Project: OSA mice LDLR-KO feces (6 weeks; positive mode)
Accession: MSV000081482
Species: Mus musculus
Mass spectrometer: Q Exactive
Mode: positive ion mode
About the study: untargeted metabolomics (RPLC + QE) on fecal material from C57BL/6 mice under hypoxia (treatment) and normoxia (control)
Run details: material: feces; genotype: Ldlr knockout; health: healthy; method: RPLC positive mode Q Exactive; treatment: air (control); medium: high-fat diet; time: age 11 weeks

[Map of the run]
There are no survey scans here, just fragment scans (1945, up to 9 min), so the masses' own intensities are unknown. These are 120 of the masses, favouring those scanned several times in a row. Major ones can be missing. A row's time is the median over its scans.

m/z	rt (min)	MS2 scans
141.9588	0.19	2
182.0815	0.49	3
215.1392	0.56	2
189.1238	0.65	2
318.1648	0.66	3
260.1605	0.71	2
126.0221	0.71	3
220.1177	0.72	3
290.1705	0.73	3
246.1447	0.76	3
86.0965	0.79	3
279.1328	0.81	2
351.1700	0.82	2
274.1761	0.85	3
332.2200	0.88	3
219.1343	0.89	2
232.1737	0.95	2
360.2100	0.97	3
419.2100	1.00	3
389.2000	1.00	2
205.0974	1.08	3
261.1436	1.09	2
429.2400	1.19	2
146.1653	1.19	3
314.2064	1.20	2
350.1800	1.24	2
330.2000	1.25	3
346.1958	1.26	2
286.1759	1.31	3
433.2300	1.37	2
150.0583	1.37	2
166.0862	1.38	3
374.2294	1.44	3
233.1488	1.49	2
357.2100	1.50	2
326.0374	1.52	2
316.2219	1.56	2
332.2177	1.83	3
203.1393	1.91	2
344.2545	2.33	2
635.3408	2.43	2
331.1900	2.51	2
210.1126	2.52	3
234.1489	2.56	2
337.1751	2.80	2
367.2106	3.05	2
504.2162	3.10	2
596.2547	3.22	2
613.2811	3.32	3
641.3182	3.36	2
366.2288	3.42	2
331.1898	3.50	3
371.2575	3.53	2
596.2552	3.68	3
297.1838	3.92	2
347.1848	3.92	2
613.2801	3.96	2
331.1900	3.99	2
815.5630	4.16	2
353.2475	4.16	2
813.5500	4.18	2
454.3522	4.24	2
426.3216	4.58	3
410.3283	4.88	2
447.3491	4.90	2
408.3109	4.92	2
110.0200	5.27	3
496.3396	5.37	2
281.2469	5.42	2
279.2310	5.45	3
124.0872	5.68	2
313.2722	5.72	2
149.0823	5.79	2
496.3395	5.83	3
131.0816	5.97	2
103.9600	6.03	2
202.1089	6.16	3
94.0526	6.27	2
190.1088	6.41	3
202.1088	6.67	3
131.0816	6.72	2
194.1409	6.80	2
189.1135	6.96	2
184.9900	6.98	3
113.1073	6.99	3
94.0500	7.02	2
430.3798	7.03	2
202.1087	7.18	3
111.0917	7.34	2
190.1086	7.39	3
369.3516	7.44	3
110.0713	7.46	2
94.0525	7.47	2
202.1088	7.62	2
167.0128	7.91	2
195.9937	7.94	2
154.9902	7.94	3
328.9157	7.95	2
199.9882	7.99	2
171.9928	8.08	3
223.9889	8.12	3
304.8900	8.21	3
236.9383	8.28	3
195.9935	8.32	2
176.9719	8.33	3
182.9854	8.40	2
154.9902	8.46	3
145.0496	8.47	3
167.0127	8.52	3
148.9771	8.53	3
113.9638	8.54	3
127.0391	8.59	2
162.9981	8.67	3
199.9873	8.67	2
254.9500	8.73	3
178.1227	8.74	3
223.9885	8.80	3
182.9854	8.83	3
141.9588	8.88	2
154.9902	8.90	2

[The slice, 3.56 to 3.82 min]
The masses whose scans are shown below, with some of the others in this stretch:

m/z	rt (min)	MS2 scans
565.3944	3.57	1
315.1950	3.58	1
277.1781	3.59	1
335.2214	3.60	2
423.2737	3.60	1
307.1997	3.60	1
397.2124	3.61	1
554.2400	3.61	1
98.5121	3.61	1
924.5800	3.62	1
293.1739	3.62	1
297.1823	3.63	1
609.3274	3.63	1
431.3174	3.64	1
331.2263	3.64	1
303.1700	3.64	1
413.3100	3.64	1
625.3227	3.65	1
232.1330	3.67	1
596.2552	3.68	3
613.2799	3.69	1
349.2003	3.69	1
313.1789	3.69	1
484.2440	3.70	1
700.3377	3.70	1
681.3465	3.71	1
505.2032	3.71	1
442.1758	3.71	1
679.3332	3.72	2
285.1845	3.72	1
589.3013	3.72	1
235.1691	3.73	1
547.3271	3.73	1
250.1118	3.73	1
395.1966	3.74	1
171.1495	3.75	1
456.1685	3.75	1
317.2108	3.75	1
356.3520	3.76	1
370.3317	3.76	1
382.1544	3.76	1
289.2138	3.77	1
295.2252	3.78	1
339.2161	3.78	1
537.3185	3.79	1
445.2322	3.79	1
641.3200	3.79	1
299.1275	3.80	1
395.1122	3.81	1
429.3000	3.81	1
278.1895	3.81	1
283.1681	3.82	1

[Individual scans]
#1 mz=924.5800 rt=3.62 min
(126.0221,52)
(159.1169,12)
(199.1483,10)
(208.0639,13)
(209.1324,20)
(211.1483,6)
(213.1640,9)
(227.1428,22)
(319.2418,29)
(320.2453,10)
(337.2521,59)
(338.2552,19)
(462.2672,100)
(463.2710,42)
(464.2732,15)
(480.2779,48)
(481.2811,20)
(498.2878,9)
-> Small ions: 159.1169 C12H15+. Formula: undetermined. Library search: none.

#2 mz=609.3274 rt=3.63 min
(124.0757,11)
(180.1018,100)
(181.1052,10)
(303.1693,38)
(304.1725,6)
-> Best ion formula, uncertain: C33H45N4O7+. Confidence 0.87. Class: Tetrapyrroles and derivatives.
Peak assignments: m/z 303.1693 C17H23N2O3+; m/z 180.1018 C10H14NO2+; m/z 124.0757 C7H10NO+

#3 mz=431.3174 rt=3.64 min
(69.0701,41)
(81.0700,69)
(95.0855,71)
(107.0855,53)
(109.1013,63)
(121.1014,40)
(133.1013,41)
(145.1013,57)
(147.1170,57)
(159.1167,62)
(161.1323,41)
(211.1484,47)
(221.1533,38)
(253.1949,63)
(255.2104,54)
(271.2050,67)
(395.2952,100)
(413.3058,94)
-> Neutral losses: H2O to 413.3058, 2 H2O to 395.2952. Small ions: 161.1323 C12H17+, 159.1167 C12H15+, 147.1170 C11H15+, 145.1013 C11H13+, 133.1013 C10H13+, 121.1014 C9H13+, 109.1013 C8H13+, 107.0855 C8H11+, 95.0855 C7H11+, 81.0700 C6H9+, 69.0701 C5H9+. Formula: undetermined. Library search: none.

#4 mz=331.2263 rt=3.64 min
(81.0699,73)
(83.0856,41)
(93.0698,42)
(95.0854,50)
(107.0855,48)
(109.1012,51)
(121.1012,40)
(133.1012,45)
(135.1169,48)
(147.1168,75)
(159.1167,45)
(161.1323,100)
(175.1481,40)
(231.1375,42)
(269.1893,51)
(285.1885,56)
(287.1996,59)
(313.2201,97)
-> Small ions: 161.1323 C12H17+, 159.1167 C12H15+, 147.1168 C11H15+, 135.1169 C10H15+, 133.1012 C10H13+, 121.1012 C9H13+, 109.1012 C8H13+, 107.0855 C8H11+, 95.0854 C7H11+, 93.0698 C7H9+, 83.0856 C6H11+, 81.0699 C6H9+. Formula: undetermined. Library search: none.

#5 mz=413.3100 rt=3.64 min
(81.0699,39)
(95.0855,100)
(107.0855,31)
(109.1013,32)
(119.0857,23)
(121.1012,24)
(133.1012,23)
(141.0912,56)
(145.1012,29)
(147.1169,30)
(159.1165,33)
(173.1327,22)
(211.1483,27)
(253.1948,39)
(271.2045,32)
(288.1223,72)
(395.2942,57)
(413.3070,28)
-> Small ions: 173.1327 C13H17+, 159.1165 C12H15+, 147.1169 C11H15+, 145.1012 C11H13+, 133.1012 C10H13+, 121.1012 C9H13+, 119.0857 C9H11+, 109.1013 C8H13+, 107.0855 C8H11+, 95.0855 C7H11+, 81.0699 C6H9+. Formula: undetermined. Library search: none.

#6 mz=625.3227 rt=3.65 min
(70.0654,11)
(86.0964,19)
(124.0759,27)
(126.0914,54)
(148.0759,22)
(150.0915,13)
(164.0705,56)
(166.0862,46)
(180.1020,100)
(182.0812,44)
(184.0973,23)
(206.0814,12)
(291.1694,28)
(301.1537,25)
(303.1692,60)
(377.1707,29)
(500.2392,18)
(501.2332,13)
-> C33H45N4O8+; most likely C33H44N4O8 as [M+H]+. No structure assigned. Confidence 0.90. Class: Tetrapyrroles and derivatives. This scan alone may not settle the call.
Peak assignments: m/z 501.2332 C25H33N4O7+; m/z 500.2392 C26H34N3O7+; m/z 377.1707 C19H25N2O6+; m/z 303.1692 C17H23N2O3+; m/z 301.1537 C17H21N2O3+; m/z 291.1694 C16H23N2O3+; m/z 206.0814 C11H12NO3+; m/z 184.0973 C9H14NO3+; m/z 182.0812 C9H12NO3+; m/z 180.1020 C10H14NO2+; m/z 166.0862 C9H12NO2+; m/z 164.0705 C9H10NO2+; m/z 150.0915 C9H12NO+; m/z 148.0759 C9H10NO+; m/z 126.0914 C7H12NO+; m/z 124.0759 C7H10NO+; m/z 86.0964 C5H12N+; m/z 70.0654 C4H8N+

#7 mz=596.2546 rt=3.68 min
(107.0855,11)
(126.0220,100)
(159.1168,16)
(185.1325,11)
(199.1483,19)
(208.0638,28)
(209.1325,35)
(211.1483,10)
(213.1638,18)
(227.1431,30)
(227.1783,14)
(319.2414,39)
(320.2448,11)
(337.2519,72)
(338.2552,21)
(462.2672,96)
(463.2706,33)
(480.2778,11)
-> Tentatively 3-Sulfocholyltaurine, CC(CCC(=O)NCCS(=O)(=O)O)C1CCC2C3C(O)CC4CC(OS(=O)(=O)O)CCC4(C)C3CC(O)C12C or a related isomer (C26H45NO10S2, [M+H]+). Confidence 0.52. Class: Steroids and steroid derivatives.
Peak assignments: m/z 337.2519 C24H33O+; m/z 319.2414 C24H31+; m/z 227.1783 C17H23+; m/z 227.1431 C16H19O+; m/z 213.1638 C16H21+; m/z 211.1483 C16H19+; m/z 209.1325 C16H17+; m/z 208.0638 C7H14NO4S+; m/z 199.1483 C15H19+; m/z 185.1325 C14H17+; m/z 159.1168 C12H15+; m/z 126.0220 C2H8NO3S+; m/z 107.0855 C8H11+
Structure candidates for C26H45NO10S2 [M+H]+, most likely first: 3-Sulfocholyltaurine, CC(CCC(=O)NCCS(=O)(=O)O)C1CCC2C3C(O)CC4CC(OS(=O)(=O)O)CCC4(C)C3CC(O)C12C 0.40; CC(CCC(=O)NCCS(=O)(=O)O)C1CCC2C3C(OS(=O)(=O)O)CC4CC(O)CCC4(C)C3CC(O)C12C 0.13; CC(CCC(=O)NCCS(=O)(=O)O)C1CCC2C3C(OS(=O)(=O)O)C(O)C4CC(O)CCC4(C)C3CCC12C 0.06; something else 0.41

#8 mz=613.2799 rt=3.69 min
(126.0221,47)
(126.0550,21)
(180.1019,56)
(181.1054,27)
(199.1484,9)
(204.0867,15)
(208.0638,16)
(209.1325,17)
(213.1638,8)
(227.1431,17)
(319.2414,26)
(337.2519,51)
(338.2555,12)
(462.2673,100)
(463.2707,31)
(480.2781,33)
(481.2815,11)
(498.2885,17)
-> Elutes with scan 7, and the two masses fit one molecule, C26H45NO10S2, as [M+H]+ there and [M+NH4]+ here. Tentatively 3-Sulfocholyltaurine, CC(CCC(=O)NCCS(=O)(=O)O)C1CCC2C3C(O)CC4CC(OS(=O)(=O)O)CCC4(C)C3CC(O)C12C or a related isomer (C26H45NO10S2, [M+NH4]+). Confidence 0.52. Class: Steroids and steroid derivatives.
Peak assignments: m/z 498.2885 C23H48NO6S2+; m/z 227.1431 C16H19O+; m/z 213.1638 C16H21+; m/z 208.0638 C7H14NO4S+; m/z 199.1484 C15H19+; m/z 180.1019 C10H14NO2+; m/z 126.0550 C6H8NO2+; m/z 126.0221 C2H8NO3S+
Structure candidates for C26H45NO10S2 [M+NH4]+, most likely first: 3-Sulfocholyltaurine, CC(CCC(=O)NCCS(=O)(=O)O)C1CCC2C3C(O)CC4CC(OS(=O)(=O)O)CCC4(C)C3CC(O)C12C 0.28; CC(CCC(=O)NCCS(=O)(=O)O)C1CCC2C3C(OS(=O)(=O)O)CC4CC(O)CCC4(C)C3CC(O)C12C 0.14; CC(CCC(=O)NCCS(=O)(=O)O)C1CCC2C3C(O)CC4CC(O)CCC4(C)C3CC(OS(=O)(=O)O)C12C (in silico) 0.03; something else 0.55

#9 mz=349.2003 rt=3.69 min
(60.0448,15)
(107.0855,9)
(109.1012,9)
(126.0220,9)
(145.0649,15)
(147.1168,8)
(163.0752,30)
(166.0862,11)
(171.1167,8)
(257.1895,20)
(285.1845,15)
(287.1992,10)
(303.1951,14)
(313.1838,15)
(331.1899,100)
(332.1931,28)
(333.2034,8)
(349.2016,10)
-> C20H29O5+; most likely C20H28O5 as [M+H]+. No structure assigned. Confidence 0.88.
Peak assignments: m/z 349.2016 precursor; m/z 331.1899 C20H27O4+; m/z 303.1951 C19H27O3+; m/z 287.1992 C19H27O2+; m/z 285.1845 C19H25O2+; m/z 257.1895 C18H25O+; m/z 171.1167 C13H15+; m/z 163.0752 C10H11O2+; m/z 147.1168 C11H15+; m/z 145.0649 C10H9O+; m/z 109.1012 C8H13+; m/z 107.0855 C8H11+

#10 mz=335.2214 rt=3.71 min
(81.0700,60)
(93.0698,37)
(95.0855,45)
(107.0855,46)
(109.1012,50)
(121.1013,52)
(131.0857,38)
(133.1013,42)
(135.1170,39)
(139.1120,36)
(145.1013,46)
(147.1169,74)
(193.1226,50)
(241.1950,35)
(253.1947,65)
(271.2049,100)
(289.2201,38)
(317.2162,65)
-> C20H31O4+; most likely C20H30O4 as [M+H]+. No structure assigned. Confidence 0.82.
Peak assignments: m/z 271.2049 C19H27O+; m/z 253.1947 C19H25+; m/z 241.1950 C18H25+; m/z 193.1226 C12H17O2+; m/z 147.1169 C11H15+; m/z 145.1013 C11H13+; m/z 139.1120 C9H15O+; m/z 135.1170 C10H15+; m/z 133.1013 C10H13+; m/z 131.0857 C10H11+; m/z 121.1013 C9H13+; m/z 109.1012 C8H13+; m/z 107.0855 C8H11+; m/z 95.0855 C7H11+; m/z 93.0698 C7H9+; m/z 81.0700 C6H9+
Structure candidates for C20H30O4 [M+H]+, most likely first: C=CC1(C)CC(O)C2(CCC3C(C)(C(=O)O)CCCC3(C)C2=O)C1 0.06; CC1(C(=O)O)CCCC2(C)C3=CCC4CC3(CCC12)CC4(O)CO 0.04; something else 0.90

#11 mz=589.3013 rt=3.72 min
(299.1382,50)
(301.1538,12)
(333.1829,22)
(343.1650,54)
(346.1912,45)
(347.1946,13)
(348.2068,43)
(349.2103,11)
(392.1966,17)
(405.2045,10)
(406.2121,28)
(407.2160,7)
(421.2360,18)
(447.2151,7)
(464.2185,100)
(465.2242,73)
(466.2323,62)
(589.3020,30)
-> C33H41N4O6+; most likely C33H40N4O6 as [M+H]+. No structure assigned. Confidence 0.85. Class: Tetrapyrroles and derivatives.
Peak assignments: m/z 589.3020 precursor; m/z 466.2323 C26H32N3O5+; m/z 465.2242 C28H33O6+; m/z 464.2185 C26H30N3O5+; m/z 447.2151 C28H31O5+; m/z 406.2121 C24H28N3O3+; m/z 392.1966 C23H26N3O3+; m/z 348.2068 C22H26N3O+; m/z 346.1912 C22H24N3O+; m/z 343.1650 C19H23N2O4+; m/z 301.1538 C17H21N2O3+; m/z 299.1382 C17H19N2O3+
Structure candidates for C33H40N4O6 [M+H]+, most likely first: CC=C1C(=CC2=NC(=Cc3[nH]c(CC4NC(=O)C(CC)=C4C)c(C)c3CCC(=O)O)C(CCC(=O)O)=C2C)NC(=O)C1C (in silico) 0.13; something else 0.87

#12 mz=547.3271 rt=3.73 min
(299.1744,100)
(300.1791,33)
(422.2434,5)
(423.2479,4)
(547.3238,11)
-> C32H43N4O4+; most likely C32H42N4O4 as [M+H]+. No structure assigned. Confidence 0.80.
Peak assignments: m/z 547.3238 precursor; m/z 422.2434 C25H32N3O3+; m/z 299.1744 C18H23N2O2+

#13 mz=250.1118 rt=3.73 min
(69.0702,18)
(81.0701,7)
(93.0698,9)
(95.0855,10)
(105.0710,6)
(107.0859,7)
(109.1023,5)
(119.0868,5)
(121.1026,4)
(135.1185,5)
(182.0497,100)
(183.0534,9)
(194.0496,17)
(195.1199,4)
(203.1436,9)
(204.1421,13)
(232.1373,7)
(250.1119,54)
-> [M+H]+ of C11H15N5S; best candidate, uncertain: N-(3-methylbut-2-enyl)-2-methylsulfanyl-7H-purin-6-amine, CSc1nc(NCC=C(C)C)c2[nH]cnc2n1. Confidence 0.62.
Peak assignments: m/z 250.1119 precursor; m/z 194.0496 C7H8N5S+; m/z 182.0497 C6H8N5S+; m/z 109.1023 C8H13+; m/z 107.0859 C8H11+; m/z 105.0710 C8H9+; m/z 95.0855 C7H11+; m/z 93.0698 C7H9+; m/z 81.0701 C6H9+; m/z 69.0702 C5H9+
Structure candidates for C11H15N5S [M+H]+, most likely first: N-(3-methylbut-2-enyl)-2-methylsulfanyl-7H-purin-6-amine, CSc1nc(NCC=C(C)C)c2[nH]cnc2n1 0.62; something else 0.38

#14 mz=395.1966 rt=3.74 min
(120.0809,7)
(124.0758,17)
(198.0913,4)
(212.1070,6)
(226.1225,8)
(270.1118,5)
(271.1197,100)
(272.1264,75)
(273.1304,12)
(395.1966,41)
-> Best ion formula, uncertain: C23H27N2O4+. Confidence 0.81.
Peak assignments: m/z 395.1966 precursor; m/z 272.1264 C16H18NO3+; m/z 271.1197 C16H17NO3+•; m/z 270.1118 C16H16NO3+; m/z 226.1225 C15H16NO+; m/z 212.1070 C14H14NO+; m/z 198.0913 C13H12NO+; m/z 124.0758 C7H10NO+; m/z 120.0809 C8H10N+

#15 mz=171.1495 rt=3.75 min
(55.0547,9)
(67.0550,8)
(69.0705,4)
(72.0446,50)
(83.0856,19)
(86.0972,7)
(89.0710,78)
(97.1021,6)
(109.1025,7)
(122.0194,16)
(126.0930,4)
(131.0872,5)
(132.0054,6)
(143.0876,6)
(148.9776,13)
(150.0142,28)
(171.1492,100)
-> [M+H]+ of C9H18N2O; best candidate, uncertain: 3-Cyclohexyl-1,1-dimethylurea, CN(C)C(=O)NC1CCCCC1. Confidence 0.62.
Peak assignments: m/z 171.1492 precursor; m/z 109.1025 C8H13+; m/z 97.1021 C7H13+; m/z 89.0710 C3H9N2O+; m/z 86.0972 C5H12N+; m/z 83.0856 C6H11+; m/z 72.0446 C3H6NO+; m/z 69.0705 C5H9+; m/z 67.0550 C5H7+; m/z 55.0547 C4H7+
Structure candidates for C9H18N2O [M+H]+, most likely first: 3-Cyclohexyl-1,1-dimethylurea, CN(C)C(=O)NC1CCCCC1 0.62; something else 0.38

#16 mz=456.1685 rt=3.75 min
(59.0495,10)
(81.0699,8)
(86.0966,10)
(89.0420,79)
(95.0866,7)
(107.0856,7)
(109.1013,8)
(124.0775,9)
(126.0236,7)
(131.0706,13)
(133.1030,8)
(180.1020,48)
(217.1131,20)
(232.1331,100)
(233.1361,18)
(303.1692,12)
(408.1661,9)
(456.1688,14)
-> Small ions: 109.1013 C8H13+, 107.0856 C8H11+, 95.0866 C7H11+, 86.0966 C5H12N+, 81.0699 C6H9+, 59.0495 C3H7O+. Tentative formulas, best first: C21H30NO8S+ 0.14. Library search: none.

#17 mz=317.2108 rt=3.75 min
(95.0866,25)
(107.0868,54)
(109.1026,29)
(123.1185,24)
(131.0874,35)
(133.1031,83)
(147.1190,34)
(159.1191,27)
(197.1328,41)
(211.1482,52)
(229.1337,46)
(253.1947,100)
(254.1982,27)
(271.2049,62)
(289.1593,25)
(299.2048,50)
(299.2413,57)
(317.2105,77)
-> The ion is C20H29O3+. This scan alone may not settle the call. Much of the strong signal is not assigned to this ion.

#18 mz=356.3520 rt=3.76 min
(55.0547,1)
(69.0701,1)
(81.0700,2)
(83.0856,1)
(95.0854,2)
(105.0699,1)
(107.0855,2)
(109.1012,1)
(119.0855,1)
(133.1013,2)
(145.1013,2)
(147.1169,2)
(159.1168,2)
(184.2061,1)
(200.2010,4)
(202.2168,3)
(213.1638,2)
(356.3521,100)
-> Best ion formula, uncertain: C22H46NO2+. This scan alone may not settle the call. Confidence 0.83.
Peak assignments: m/z 356.3521 precursor; m/z 202.2168 C12H28NO+; m/z 200.2010 C12H26NO+; m/z 184.2061 C12H26N+; m/z 147.1169 C11H15+; m/z 133.1013 C10H13+; m/z 119.0855 C9H11+; m/z 109.1012 C8H13+; m/z 107.0855 C8H11+; m/z 105.0699 C8H9+; m/z 95.0854 C7H11+; m/z 83.0856 C6H11+; m/z 81.0700 C6H9+; m/z 69.0701 C5H9+; m/z 55.0547 C4H7+

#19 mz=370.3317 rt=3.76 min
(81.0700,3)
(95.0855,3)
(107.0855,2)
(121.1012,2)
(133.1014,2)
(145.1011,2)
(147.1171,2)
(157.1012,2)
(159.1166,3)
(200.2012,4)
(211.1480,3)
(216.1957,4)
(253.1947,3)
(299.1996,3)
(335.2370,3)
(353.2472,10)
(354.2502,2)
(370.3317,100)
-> Small ions: 159.1166 C12H15+, 157.1012 C12H13+, 147.1171 C11H15+, 145.1011 C11H13+, 133.1014 C10H13+, 121.1012 C9H13+, 107.0855 C8H11+, 95.0855 C7H11+, 81.0700 C6H9+. Formula: undetermined. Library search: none.

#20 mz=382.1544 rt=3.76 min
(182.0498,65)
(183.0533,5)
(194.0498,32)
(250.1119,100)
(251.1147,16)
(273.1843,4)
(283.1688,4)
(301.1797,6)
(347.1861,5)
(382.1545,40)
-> [M+H]+ of C16H23N5O4S, probably CSc1nc(NCC=C(C)C)c2ncn(C3OC(CO)C(O)C3O)c2n1. Confidence 0.73. Class: Purine nucleosides.
Peak assignments: m/z 382.1545 precursor; m/z 250.1119 C11H16N5S+; m/z 182.0498 C6H8N5S+
Structure candidates for C16H23N5O4S [M+H]+, most likely first: CSc1nc(NCC=C(C)C)c2ncn(C3OC(CO)C(O)C3O)c2n1 0.73; something else 0.27

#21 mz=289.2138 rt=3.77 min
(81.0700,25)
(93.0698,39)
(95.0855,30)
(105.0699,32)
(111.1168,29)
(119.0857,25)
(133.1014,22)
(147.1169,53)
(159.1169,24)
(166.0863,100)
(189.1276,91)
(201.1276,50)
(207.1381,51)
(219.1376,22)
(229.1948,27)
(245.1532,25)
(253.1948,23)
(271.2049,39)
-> Best ion formula, uncertain: C19H29O2+. This scan alone may not settle the call. Confidence 0.61.
Peak assignments: m/z 271.2049 C19H27O+; m/z 253.1948 C19H25+; m/z 245.1532 C16H21O2+; m/z 229.1948 C17H25+; m/z 219.1376 C14H19O2+; m/z 207.1381 C13H19O2+; m/z 201.1276 C14H17O+; m/z 189.1276 C13H17O+; m/z 159.1169 C12H15+; m/z 147.1169 C11H15+; m/z 133.1014 C10H13+; m/z 119.0857 C9H11+; m/z 111.1168 C8H15+; m/z 105.0699 C8H9+; m/z 95.0855 C7H11+; m/z 93.0698 C7H9+; m/z 81.0700 C6H9+

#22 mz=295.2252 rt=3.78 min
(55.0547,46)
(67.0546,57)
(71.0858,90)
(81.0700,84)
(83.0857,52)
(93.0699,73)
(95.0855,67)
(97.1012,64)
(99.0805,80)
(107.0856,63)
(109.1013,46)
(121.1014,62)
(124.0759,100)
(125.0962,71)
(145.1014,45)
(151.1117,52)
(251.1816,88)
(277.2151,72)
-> The ion is C18H31O3+. This scan alone may not settle the call. Confidence 0.98.
Peak assignments: m/z 277.2151 C18H29O2+; m/z 151.1117 C10H15O+; m/z 145.1014 C11H13+; m/z 125.0962 C8H13O+; m/z 121.1014 C9H13+; m/z 109.1013 C8H13+; m/z 107.0856 C8H11+; m/z 99.0805 C6H11O+; m/z 97.1012 C7H13+; m/z 95.0855 C7H11+; m/z 93.0699 C7H9+; m/z 83.0857 C6H11+; m/z 81.0700 C6H9+; m/z 71.0858 C5H11+; m/z 67.0546 C5H7+; m/z 55.0547 C4H7+

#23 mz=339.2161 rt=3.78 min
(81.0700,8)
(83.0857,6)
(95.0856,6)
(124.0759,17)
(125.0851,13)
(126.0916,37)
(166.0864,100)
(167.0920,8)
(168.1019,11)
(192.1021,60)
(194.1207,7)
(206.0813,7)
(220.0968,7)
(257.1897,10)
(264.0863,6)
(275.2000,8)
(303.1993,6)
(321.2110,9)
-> Best ion formula, uncertain: C19H31O5+. This ion alone may not settle the call. Much of the strong signal is not assigned to this ion.

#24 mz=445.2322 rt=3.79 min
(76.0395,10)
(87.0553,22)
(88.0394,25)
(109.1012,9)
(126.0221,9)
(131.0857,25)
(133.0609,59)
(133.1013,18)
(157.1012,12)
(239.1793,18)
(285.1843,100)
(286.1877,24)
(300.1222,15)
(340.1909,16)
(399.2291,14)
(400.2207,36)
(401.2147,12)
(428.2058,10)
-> C24H33N2O6+; most likely C24H32N2O6 as [M+H]+. No structure assigned. Confidence 0.78.
Peak assignments: m/z 428.2058 C24H30NO6+; m/z 399.2291 C23H31N2O4+; m/z 340.1909 C21H26NO3+; m/z 300.1222 C17H18NO4+; m/z 285.1843 C19H25O2+; m/z 239.1793 C18H23+; m/z 157.1012 C12H13+; m/z 133.1013 C10H13+; m/z 133.0609 C4H9N2O3+; m/z 131.0857 C10H11+; m/z 109.1012 C8H13+; m/z 88.0394 C3H6NO2+; m/z 87.0553 C3H7N2O+; m/z 76.0395 C2H6NO2+

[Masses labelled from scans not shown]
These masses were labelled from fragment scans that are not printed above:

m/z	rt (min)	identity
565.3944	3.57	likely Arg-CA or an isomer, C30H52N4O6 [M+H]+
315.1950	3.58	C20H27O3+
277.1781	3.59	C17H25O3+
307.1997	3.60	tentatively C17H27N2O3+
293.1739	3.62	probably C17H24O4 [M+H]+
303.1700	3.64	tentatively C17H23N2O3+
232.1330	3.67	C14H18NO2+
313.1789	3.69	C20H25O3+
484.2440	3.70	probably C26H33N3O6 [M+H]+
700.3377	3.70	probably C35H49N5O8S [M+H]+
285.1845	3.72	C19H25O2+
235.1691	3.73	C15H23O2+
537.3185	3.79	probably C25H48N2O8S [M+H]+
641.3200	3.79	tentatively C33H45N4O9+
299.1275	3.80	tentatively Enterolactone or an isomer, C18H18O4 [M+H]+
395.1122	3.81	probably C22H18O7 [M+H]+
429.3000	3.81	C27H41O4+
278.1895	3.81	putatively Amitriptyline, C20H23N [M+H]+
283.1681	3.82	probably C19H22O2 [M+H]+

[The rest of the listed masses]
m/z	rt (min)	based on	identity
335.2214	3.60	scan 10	probably C20H30O4 [M+H]+
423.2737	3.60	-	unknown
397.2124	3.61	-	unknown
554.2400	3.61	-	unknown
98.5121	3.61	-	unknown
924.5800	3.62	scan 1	unknown
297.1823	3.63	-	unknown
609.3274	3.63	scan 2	tentatively C33H45N4O7+
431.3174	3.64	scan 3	unknown
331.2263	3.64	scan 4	unknown
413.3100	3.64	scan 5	unknown
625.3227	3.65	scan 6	probably C33H44N4O8 [M+H]+
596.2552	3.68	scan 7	tentatively 3-Sulfocholyltaurine or an isomer, C26H45NO10S2 [M+H]+
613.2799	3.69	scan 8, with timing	probably [M+NH4]+ of the molecule that gives 596.2552 (tentatively 3-Sulfocholyltaurine or an isomer)
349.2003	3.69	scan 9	probably C20H28O5 [M+H]+
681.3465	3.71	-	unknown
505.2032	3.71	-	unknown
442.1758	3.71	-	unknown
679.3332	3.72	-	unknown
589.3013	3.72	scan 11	probably C33H40N4O6 [M+H]+
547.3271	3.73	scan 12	probably C32H42N4O4 [M+H]+
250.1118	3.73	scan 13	tentatively N-(3-methylbut-2-enyl)-2-methylsulfanyl-7H-purin-6-amine, C11H15N5S [M+H]+
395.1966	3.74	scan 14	tentatively C23H27N2O4+
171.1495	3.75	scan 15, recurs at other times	tentatively 3-Cyclohexyl-1,1-dimethylurea, C9H18N2O [M+H]+ (perhaps background, or a peak's tail)
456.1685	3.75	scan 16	unknown
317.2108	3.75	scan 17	probably C20H29O3+ (the spectrum may be mixed)
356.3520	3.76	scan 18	tentatively C22H46NO2+
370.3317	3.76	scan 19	unknown
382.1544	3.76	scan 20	likely CSc1nc(NCC=C(C)C)c2ncn(C3OC(CO)C(O)C3O)c2n1, C16H23N5O4S [M+H]+
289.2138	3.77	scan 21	tentatively C19H29O2+
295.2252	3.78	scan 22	probably C18H31O3+
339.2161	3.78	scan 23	tentatively C19H31O5+ (the spectrum may be mixed)
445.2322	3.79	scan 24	probably C24H32N2O6 [M+H]+

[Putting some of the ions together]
- At 3.68 min, 2 masses probably come from one molecule, tentatively 3-Sulfocholyltaurine or an isomer (C26H45NO10S2): 596.2552 [M+H]+ and 613.2799 [M+NH4]+.